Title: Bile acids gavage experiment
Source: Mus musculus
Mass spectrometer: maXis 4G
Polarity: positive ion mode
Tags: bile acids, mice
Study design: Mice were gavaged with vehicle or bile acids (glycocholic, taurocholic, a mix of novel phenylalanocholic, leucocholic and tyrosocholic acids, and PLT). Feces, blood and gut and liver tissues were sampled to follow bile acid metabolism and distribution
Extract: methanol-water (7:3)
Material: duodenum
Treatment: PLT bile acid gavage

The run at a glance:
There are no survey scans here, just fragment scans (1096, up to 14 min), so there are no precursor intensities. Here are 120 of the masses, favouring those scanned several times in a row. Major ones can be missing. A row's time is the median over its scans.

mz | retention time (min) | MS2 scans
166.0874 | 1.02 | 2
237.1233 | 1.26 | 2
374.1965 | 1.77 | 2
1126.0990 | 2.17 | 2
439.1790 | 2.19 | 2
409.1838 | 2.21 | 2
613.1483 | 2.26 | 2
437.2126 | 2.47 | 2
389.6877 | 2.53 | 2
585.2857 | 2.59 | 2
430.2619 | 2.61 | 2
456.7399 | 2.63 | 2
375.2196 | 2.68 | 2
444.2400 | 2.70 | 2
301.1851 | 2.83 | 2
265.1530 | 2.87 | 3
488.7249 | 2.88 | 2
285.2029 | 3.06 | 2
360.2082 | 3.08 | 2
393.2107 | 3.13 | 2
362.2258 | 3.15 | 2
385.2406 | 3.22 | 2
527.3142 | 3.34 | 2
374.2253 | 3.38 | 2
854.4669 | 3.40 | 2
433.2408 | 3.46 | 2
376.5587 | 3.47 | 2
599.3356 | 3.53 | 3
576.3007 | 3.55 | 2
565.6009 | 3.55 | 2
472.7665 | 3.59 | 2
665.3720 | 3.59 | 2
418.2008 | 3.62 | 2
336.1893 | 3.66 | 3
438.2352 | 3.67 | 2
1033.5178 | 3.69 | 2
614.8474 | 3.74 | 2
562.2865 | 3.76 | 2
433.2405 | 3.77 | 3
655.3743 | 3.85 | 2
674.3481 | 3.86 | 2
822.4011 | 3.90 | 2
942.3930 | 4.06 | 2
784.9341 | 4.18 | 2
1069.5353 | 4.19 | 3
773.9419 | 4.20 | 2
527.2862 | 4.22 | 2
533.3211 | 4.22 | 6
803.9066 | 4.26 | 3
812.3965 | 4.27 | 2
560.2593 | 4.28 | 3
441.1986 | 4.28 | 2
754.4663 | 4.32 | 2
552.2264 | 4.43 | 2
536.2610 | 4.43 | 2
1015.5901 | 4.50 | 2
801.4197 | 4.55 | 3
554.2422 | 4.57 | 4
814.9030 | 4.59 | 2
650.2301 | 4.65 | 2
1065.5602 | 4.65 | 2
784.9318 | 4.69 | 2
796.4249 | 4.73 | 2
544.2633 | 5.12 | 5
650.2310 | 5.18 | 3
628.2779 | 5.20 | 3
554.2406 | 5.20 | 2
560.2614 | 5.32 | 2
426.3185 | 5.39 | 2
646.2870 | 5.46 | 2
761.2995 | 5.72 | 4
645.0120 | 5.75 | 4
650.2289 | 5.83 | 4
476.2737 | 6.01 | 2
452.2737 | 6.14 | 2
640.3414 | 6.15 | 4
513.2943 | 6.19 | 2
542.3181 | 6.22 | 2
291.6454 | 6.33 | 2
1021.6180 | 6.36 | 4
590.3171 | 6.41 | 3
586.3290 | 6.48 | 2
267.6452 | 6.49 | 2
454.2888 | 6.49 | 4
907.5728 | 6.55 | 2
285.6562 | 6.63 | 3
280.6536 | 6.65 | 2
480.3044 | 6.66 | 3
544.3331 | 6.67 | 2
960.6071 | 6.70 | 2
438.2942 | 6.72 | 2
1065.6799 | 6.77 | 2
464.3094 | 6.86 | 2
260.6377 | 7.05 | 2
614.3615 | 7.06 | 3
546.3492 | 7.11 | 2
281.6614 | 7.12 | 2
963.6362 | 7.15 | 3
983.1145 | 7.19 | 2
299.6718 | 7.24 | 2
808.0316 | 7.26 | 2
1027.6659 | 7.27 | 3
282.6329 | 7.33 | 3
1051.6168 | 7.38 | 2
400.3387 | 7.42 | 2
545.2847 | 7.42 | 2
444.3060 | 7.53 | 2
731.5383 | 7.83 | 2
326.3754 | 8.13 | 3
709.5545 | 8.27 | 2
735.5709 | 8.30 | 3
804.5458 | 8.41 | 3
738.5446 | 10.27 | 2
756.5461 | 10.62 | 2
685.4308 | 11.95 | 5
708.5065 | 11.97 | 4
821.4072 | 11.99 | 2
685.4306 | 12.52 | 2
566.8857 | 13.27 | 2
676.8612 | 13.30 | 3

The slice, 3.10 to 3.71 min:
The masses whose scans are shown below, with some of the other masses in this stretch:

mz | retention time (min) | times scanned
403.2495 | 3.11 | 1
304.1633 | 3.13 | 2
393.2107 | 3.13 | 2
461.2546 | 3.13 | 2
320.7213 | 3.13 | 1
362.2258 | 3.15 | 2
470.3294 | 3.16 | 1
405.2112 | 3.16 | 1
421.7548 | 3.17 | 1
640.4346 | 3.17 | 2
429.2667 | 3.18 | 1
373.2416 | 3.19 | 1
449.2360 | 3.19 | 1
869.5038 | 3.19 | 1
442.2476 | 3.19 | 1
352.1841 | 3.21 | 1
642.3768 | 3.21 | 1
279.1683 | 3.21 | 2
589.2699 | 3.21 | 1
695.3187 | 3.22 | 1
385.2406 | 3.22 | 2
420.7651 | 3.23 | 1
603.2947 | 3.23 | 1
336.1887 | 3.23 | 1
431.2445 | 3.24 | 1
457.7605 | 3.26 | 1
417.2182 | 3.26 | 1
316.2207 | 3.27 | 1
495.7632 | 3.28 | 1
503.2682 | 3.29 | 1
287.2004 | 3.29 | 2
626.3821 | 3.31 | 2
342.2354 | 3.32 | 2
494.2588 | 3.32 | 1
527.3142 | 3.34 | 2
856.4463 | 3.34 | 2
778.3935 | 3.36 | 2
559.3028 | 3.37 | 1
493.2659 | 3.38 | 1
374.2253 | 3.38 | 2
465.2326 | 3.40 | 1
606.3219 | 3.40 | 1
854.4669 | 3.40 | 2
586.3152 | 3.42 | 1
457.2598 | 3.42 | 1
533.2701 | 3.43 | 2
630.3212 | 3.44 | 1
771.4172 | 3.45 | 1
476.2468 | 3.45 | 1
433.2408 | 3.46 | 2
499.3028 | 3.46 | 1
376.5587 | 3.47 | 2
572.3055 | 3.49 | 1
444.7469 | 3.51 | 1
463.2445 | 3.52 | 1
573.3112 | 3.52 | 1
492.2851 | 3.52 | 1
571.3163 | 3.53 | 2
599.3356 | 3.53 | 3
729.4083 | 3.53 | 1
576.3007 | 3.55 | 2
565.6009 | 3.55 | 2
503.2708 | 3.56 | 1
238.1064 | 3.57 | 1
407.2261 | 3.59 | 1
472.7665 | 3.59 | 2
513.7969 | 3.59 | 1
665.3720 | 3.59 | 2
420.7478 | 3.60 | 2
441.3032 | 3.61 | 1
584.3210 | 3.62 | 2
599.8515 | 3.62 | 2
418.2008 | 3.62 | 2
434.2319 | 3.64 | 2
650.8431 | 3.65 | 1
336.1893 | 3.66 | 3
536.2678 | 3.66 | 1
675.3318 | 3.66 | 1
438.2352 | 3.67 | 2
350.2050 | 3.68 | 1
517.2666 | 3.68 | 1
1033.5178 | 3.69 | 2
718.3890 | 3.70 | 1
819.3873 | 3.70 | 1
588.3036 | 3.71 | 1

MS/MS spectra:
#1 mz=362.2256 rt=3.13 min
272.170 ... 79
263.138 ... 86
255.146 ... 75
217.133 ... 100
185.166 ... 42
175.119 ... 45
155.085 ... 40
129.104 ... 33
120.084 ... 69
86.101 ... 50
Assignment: Small ions: 129.104 C6H13N2O+. Formula: undetermined. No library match.

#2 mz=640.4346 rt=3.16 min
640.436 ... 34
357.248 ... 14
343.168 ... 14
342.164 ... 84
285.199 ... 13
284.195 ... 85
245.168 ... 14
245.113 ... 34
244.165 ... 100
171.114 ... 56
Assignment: Best ion formula, uncertain: C31H58N7O7+. Estimated probability 0.69.
Peaks: 640.436 C31H58N7O7+ precursor | 342.164 C15H24N3O6+ | 244.165 C11H22N3O3+ | 171.114 C8H15N2O2+

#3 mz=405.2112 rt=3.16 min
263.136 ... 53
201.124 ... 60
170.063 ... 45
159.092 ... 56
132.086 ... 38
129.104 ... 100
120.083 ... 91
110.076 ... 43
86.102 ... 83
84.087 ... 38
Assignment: Small ions: 159.092 C10H11N2+. Formula: undetermined. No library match.

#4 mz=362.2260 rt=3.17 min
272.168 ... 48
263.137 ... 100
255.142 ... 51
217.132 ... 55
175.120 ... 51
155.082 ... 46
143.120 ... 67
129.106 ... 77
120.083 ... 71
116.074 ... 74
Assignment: Formula: undetermined. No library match.

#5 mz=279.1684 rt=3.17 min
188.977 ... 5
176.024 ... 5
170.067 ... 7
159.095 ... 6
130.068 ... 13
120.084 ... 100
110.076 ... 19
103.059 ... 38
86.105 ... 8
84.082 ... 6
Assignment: Likely formula C15H22N2O3 ([M+H]+, ion C15H23N2O3+). Some main peaks are unassigned, so the spectrum may be mixed.

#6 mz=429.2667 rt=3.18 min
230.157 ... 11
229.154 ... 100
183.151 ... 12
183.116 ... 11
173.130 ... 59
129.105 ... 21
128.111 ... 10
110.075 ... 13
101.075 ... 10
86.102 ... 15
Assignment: Likely formula C20H36N4O6 ([M+H]+, ion C20H37N4O6+). This scan alone may not settle the call. Estimated probability 0.77.
Peaks: 229.154 C11H21N2O3+ | 183.151 C10H19N2O+ | 183.116 C14H15+ | 173.130 C8H17N2O2+

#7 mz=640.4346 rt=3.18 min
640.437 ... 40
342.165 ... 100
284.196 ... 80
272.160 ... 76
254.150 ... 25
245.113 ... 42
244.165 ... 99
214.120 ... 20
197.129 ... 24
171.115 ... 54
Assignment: Likely formula C31H57N7O7 ([M+H]+, ion C31H58N7O7+). This scan alone may not settle the call. Estimated probability 0.79.
Peaks: 640.437 C31H58N7O7+ precursor | 342.165 C15H24N3O6+ | 272.160 C12H22N3O4+ | 254.150 C12H20N3O3+ | 244.165 C11H22N3O3+ | 214.120 C9H16N3O3+ | 197.129 C10H17N2O2+

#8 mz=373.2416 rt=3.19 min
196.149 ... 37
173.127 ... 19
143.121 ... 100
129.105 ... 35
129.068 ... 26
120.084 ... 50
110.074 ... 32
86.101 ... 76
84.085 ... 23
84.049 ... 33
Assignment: Best ion formula, uncertain: C17H33N4O5+. Some main peaks are unassigned, so the spectrum may be mixed.

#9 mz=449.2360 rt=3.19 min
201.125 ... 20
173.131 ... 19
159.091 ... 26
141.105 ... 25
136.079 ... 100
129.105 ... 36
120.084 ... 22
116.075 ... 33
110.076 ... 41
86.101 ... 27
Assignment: Best ion formula, uncertain: C22H33N4O6+. Some main peaks are unassigned, so the spectrum may be mixed.

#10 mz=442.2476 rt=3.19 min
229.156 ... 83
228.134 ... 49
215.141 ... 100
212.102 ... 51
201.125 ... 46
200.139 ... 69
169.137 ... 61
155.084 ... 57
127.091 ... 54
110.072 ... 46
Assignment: Formula: undetermined. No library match.

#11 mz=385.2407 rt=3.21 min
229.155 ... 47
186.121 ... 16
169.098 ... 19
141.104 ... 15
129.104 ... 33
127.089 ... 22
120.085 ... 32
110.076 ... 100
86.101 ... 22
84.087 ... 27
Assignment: Small ions: 141.104 C7H13N2O+. Formula: undetermined. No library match.

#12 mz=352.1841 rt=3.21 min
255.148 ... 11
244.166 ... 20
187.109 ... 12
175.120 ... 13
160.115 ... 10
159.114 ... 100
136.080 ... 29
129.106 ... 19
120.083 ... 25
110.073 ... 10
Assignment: Best ion formula, uncertain: C17H26N3O5+. Estimated probability 0.59.
Ranked candidates for C17H25N3O5 [M+H]+: 0.23 Ser-Val-Phe, CC(C)C(NC(=O)C(N)CO)C(=O)NC(Cc1ccccc1)C(=O)O | 0.06 CC(C)C(NC(=O)C(O)CN)C(=O)NC(Cc1ccccc1)C(=O)O | 0.71 not listed
Peaks: 255.148 C16H19N2O+ | 244.166 C11H22N3O3+ (loss of C6H4O2) | 187.109 C8H15N2O3+ (loss of C9H11NO2) | 159.114 C7H15N2O2+ (loss of C10H11NO3)

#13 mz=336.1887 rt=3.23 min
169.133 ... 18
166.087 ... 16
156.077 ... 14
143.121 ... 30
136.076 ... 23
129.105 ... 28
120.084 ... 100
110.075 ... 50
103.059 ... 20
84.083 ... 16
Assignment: Likely formula C17H25N3O4 ([M+H]+, ion C17H26N3O4+). Some main peaks are unassigned, so the spectrum may be mixed.

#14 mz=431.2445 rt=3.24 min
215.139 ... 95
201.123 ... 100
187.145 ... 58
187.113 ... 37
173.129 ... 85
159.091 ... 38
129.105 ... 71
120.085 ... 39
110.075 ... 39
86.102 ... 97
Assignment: Likely formula C19H34N4O7 ([M+H]+, ion C19H35N4O7+). This scan alone may not settle the call. Estimated probability 0.73.
Peaks: 215.139 C10H19N2O3+ | 201.123 C9H17N2O3+ | 187.145 C9H19N2O2+ | 187.113 C13H15O+ | 173.129 C8H17N2O2+ | 159.091 C10H11N2+

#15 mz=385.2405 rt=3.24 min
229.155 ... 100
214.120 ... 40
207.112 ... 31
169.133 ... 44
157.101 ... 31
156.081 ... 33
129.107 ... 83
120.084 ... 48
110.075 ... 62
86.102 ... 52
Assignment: Formula: undetermined. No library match.

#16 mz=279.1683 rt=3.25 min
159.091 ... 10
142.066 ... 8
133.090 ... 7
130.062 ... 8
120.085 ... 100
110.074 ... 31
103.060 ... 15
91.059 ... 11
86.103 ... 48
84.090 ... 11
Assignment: Best ion formula, uncertain: C15H23N2O3+. Some main peaks are unassigned, so the spectrum may be mixed.

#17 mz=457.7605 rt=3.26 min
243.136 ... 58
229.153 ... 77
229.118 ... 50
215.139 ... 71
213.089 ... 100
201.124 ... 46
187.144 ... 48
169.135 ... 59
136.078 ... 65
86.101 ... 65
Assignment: Formula: undetermined. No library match.

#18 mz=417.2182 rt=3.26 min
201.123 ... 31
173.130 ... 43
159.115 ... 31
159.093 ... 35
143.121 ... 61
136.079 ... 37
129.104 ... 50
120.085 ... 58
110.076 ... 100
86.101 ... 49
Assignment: Small ions: 129.104 C6H13N2O+. Formula: undetermined. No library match.

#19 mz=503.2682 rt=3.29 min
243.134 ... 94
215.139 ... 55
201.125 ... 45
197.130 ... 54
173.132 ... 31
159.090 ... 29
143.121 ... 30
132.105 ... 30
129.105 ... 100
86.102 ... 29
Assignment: Best ion formula, uncertain: C22H39N4O9+. Estimated probability 0.69.
Ranked candidates for C22H38N4O9 [M+H]+: 0.15 CC(C)CC(N)C(=O)NC(CCC(=O)O)C(=O)NC(CCC(=O)O)C(=O)NC(CC(C)C)C(=O)O | 0.85 not listed
Peaks: 243.134 C11H19N2O4+ | 215.139 C10H19N2O3+ | 173.132 C13H17+

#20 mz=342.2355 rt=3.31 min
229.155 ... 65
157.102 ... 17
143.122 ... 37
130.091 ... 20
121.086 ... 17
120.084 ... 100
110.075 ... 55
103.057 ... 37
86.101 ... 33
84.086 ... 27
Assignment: Best ion formula, uncertain: C17H32N3O4+. This scan alone may not settle the call. Some main peaks are unassigned, so the spectrum may be mixed.

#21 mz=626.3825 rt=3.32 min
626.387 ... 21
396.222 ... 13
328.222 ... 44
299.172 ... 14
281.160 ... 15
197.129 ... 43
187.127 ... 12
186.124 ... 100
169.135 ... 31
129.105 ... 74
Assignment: Likely formula C29H51N7O8 ([M+H]+, ion C29H52N7O8+). Estimated probability 0.83.
Peaks: 626.387 C29H52N7O8+ precursor | 197.129 C10H17N2O2+ | 186.124 C8H16N3O2+

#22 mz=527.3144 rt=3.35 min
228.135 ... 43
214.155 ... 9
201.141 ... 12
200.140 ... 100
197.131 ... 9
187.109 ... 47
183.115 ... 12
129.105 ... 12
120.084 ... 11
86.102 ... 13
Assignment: Best ion formula, uncertain: C24H43N6O7+. Estimated probability 0.69.
Peaks: 228.135 C10H18N3O3+ | 214.155 C10H20N3O2+ | 200.140 C9H18N3O2+ | 187.109 C8H15N2O3+ | 183.115 C9H15N2O2+

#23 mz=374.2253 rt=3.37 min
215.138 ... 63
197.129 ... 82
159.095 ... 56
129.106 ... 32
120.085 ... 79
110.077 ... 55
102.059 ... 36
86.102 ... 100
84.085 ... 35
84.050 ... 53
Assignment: Formula: undetermined. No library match.

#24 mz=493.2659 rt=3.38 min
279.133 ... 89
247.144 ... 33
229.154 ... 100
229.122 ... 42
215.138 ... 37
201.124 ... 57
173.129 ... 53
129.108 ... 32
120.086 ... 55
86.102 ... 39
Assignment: Ranked ion formulas (unconfirmed): C29H37N2O5+, score 0.09. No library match.

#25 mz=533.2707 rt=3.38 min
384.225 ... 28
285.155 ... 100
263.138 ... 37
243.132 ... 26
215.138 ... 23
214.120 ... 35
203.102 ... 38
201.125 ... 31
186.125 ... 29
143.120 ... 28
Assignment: Likely formula C25H36N6O7 ([M+H]+, ion C25H37N6O7+). This scan alone may not settle the call. Estimated probability 0.72.
Ranked candidates for C25H36N6O7 [M+H]+: 0.44 CC(C)C(NC(=O)CN)C(=O)NC(CC(N)=O)C(=O)NC(Cc1ccccc1)C(=O)N1CCCC1C(=O)O | 0.56 not listed
Peaks: 384.225 C17H30N5O5+ (loss of C8H7NO2) | 285.155 C12H21N4O4+ | 263.138 C14H19N2O3+ | 215.138 C10H19N2O3+ | 203.102 C8H15N2O4+ | 201.125 C9H17N2O3+

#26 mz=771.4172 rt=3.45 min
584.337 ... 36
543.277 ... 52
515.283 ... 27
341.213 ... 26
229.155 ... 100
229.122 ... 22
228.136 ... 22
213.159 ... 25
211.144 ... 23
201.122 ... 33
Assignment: Formula: undetermined. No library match.

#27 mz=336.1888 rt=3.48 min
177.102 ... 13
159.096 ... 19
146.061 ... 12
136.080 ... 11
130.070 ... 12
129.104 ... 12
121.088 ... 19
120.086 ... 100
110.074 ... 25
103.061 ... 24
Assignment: Best ion formula, uncertain: C17H26N3O4+. This scan alone may not settle the call. Some main peaks are unassigned, so the spectrum may be mixed.

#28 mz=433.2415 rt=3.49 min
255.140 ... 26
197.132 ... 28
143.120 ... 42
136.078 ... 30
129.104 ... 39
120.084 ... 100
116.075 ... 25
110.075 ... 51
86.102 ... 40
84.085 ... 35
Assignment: Best ion formula, uncertain: C22H33N4O5+. Some main peaks are unassigned, so the spectrum may be mixed.

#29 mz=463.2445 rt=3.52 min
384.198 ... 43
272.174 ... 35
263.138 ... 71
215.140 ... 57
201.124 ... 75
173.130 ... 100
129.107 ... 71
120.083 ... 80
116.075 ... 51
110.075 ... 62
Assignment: Formula: undetermined. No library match.

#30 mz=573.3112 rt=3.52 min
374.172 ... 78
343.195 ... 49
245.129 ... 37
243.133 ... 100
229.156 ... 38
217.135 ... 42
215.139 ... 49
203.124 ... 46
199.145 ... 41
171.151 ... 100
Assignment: Formula: undetermined. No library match.

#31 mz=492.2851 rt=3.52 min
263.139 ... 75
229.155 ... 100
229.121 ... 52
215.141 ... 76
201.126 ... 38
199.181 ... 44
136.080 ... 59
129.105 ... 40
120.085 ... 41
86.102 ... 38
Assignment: Formula: undetermined. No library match.

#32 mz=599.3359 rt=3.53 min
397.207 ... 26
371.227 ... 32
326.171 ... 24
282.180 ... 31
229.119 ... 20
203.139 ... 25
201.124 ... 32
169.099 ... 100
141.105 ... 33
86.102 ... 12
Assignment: Likely formula C27H46N6O9 ([M+H]+, ion C27H47N6O9+). Estimated probability 0.96. Likely class: Polypeptides.
Peaks: 326.171 C15H24N3O5+ | 203.139 C9H19N2O3+ | 201.124 C9H17N2O3+

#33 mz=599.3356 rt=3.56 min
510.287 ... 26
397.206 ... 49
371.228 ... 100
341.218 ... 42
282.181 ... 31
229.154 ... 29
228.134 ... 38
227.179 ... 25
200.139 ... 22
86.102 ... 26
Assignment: Likely formula C27H46N6O9 ([M+H]+, ion C27H47N6O9+). Estimated probability 0.92. Likely class: Polypeptides. This scan alone may not settle the call.
Peaks: 282.181 C14H24N3O3+ | 228.134 C10H18N3O3+ | 227.179 C17H23+ | 200.139 C9H18N3O2+

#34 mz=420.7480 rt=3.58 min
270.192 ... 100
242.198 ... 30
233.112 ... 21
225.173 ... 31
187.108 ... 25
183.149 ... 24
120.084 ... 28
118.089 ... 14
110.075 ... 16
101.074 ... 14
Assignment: Formula: undetermined. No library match.

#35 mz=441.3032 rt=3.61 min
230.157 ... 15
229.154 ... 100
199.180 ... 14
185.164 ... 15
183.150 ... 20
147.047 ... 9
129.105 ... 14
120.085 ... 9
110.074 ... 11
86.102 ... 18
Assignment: Likely formula C22H40N4O5 ([M+H]+, ion C22H41N4O5+). Estimated probability 0.75.
Peaks: 229.154 C11H21N2O3+ | 199.180 C11H23N2O+ | 185.164 C10H21N2O+ | 183.150 C10H19N2O+

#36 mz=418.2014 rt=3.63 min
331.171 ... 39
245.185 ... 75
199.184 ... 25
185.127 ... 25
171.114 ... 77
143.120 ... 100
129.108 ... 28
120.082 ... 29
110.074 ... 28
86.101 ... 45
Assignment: Formula: undetermined. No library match.

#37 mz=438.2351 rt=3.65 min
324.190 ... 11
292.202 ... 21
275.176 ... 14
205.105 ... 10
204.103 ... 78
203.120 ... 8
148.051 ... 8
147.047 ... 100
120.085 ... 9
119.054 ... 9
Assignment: [M+H]+ of C25H31N3O4; best candidate, uncertain: Dicoumaroyl Spermidine, O=C(C=Cc1ccc(O)cc1)NCCCCNCCCNC(=O)C=Cc1ccc(O)cc1. Estimated probability 0.57.
Ranked candidates for C25H31N3O4 [M+H]+: 0.57 Dicoumaroyl Spermidine, O=C(C=Cc1ccc(O)cc1)NCCCCNCCCNC(=O)C=Cc1ccc(O)cc1 | 0.14 O=C1CC(c2ccc(O)cc2)NCCCN(C(=O)C=Cc2ccc(O)cc2)CCCCN1 | 0.29 not listed
Peaks: 324.190 C16H26N3O4+ (loss of C9H6) | 292.202 C16H26N3O2+ (loss of C9H6O2) | 275.176 C16H23N2O2+ (loss of C9H9NO2) | 204.103 C12H14NO2+ | 203.120 C12H15N2O+

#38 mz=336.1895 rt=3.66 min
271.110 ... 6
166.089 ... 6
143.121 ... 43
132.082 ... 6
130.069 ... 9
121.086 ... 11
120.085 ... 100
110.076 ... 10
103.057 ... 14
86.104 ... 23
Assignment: Ion formula C17H26N3O4+; adduct and structure open. Some main peaks are unassigned, so the spectrum may be mixed.

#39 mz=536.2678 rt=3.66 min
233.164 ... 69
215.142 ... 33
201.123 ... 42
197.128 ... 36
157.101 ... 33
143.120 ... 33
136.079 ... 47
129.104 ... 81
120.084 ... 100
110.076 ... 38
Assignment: Formula: undetermined. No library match.

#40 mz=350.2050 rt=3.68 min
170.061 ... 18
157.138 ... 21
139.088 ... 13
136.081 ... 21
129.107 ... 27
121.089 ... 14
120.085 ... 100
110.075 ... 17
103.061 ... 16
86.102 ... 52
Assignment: Best ion formula, uncertain: C18H28N3O4+. Some main peaks are unassigned, so the spectrum may be mixed.

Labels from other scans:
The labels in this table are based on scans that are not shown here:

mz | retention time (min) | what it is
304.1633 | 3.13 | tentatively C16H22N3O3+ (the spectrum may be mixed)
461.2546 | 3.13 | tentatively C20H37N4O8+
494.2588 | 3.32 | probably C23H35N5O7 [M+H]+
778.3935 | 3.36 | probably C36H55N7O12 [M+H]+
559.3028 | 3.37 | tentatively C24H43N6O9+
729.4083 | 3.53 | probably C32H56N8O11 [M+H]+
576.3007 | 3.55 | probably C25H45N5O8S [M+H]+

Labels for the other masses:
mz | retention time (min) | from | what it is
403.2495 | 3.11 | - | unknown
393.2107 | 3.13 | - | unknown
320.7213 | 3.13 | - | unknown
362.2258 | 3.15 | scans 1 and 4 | unknown
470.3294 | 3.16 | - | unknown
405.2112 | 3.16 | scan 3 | unknown
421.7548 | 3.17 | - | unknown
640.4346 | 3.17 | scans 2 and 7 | probably C31H57N7O7 [M+H]+
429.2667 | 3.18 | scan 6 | probably C20H36N4O6 [M+H]+
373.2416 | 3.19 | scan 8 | tentatively C17H33N4O5+ (the spectrum may be mixed)
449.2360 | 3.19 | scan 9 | tentatively C22H33N4O6+ (the spectrum may be mixed)
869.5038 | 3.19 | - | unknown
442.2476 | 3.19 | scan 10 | unknown
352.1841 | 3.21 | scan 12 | tentatively C17H26N3O5+
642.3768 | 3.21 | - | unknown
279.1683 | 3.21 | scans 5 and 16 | probably C15H22N2O3 [M+H]+ (the spectrum may be mixed)
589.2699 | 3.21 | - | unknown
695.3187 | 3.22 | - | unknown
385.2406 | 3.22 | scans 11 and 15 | unknown
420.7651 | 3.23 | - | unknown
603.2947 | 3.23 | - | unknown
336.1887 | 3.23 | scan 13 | probably C17H25N3O4 [M+H]+ (the spectrum may be mixed)
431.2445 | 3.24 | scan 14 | probably C19H34N4O7 [M+H]+
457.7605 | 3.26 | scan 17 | unknown
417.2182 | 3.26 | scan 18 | unknown
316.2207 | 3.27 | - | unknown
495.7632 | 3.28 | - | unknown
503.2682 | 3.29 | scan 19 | tentatively C22H39N4O9+
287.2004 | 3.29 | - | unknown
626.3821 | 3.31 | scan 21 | probably C29H51N7O8 [M+H]+
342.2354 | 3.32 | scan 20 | tentatively C17H32N3O4+ (the spectrum may be mixed)
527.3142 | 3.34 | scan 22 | tentatively C24H43N6O7+
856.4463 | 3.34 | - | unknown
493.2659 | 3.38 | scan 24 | unknown
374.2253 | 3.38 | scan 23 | unknown
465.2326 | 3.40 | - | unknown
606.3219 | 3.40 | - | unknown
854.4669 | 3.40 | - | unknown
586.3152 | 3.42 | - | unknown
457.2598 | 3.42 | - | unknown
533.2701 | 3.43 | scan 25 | probably C25H36N6O7 [M+H]+
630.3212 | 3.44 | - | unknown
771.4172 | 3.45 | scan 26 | unknown
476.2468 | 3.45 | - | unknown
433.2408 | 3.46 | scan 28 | tentatively C22H33N4O5+ (the spectrum may be mixed)
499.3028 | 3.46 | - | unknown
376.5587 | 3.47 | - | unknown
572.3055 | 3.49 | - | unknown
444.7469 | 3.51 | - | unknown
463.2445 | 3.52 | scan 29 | unknown
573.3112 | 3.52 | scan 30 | unknown
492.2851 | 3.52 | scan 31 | unknown
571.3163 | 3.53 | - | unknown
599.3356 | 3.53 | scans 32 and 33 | probably C27H46N6O9 [M+H]+
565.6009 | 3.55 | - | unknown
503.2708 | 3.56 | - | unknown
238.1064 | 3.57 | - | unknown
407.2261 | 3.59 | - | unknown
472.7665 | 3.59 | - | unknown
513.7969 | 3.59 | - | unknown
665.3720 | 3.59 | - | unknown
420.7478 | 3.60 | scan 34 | unknown
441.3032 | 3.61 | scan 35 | probably C22H40N4O5 [M+H]+
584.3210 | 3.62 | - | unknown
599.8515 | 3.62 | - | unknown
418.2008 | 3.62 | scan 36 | unknown
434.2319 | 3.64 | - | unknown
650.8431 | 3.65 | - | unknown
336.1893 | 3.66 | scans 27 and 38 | tentatively C17H26N3O4+ (the spectrum may be mixed)
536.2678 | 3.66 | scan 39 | unknown
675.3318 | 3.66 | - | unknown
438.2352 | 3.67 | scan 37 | tentatively Dicoumaroyl Spermidine, C25H31N3O4 [M+H]+
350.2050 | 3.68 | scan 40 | tentatively C18H28N3O4+ (the spectrum may be mixed)
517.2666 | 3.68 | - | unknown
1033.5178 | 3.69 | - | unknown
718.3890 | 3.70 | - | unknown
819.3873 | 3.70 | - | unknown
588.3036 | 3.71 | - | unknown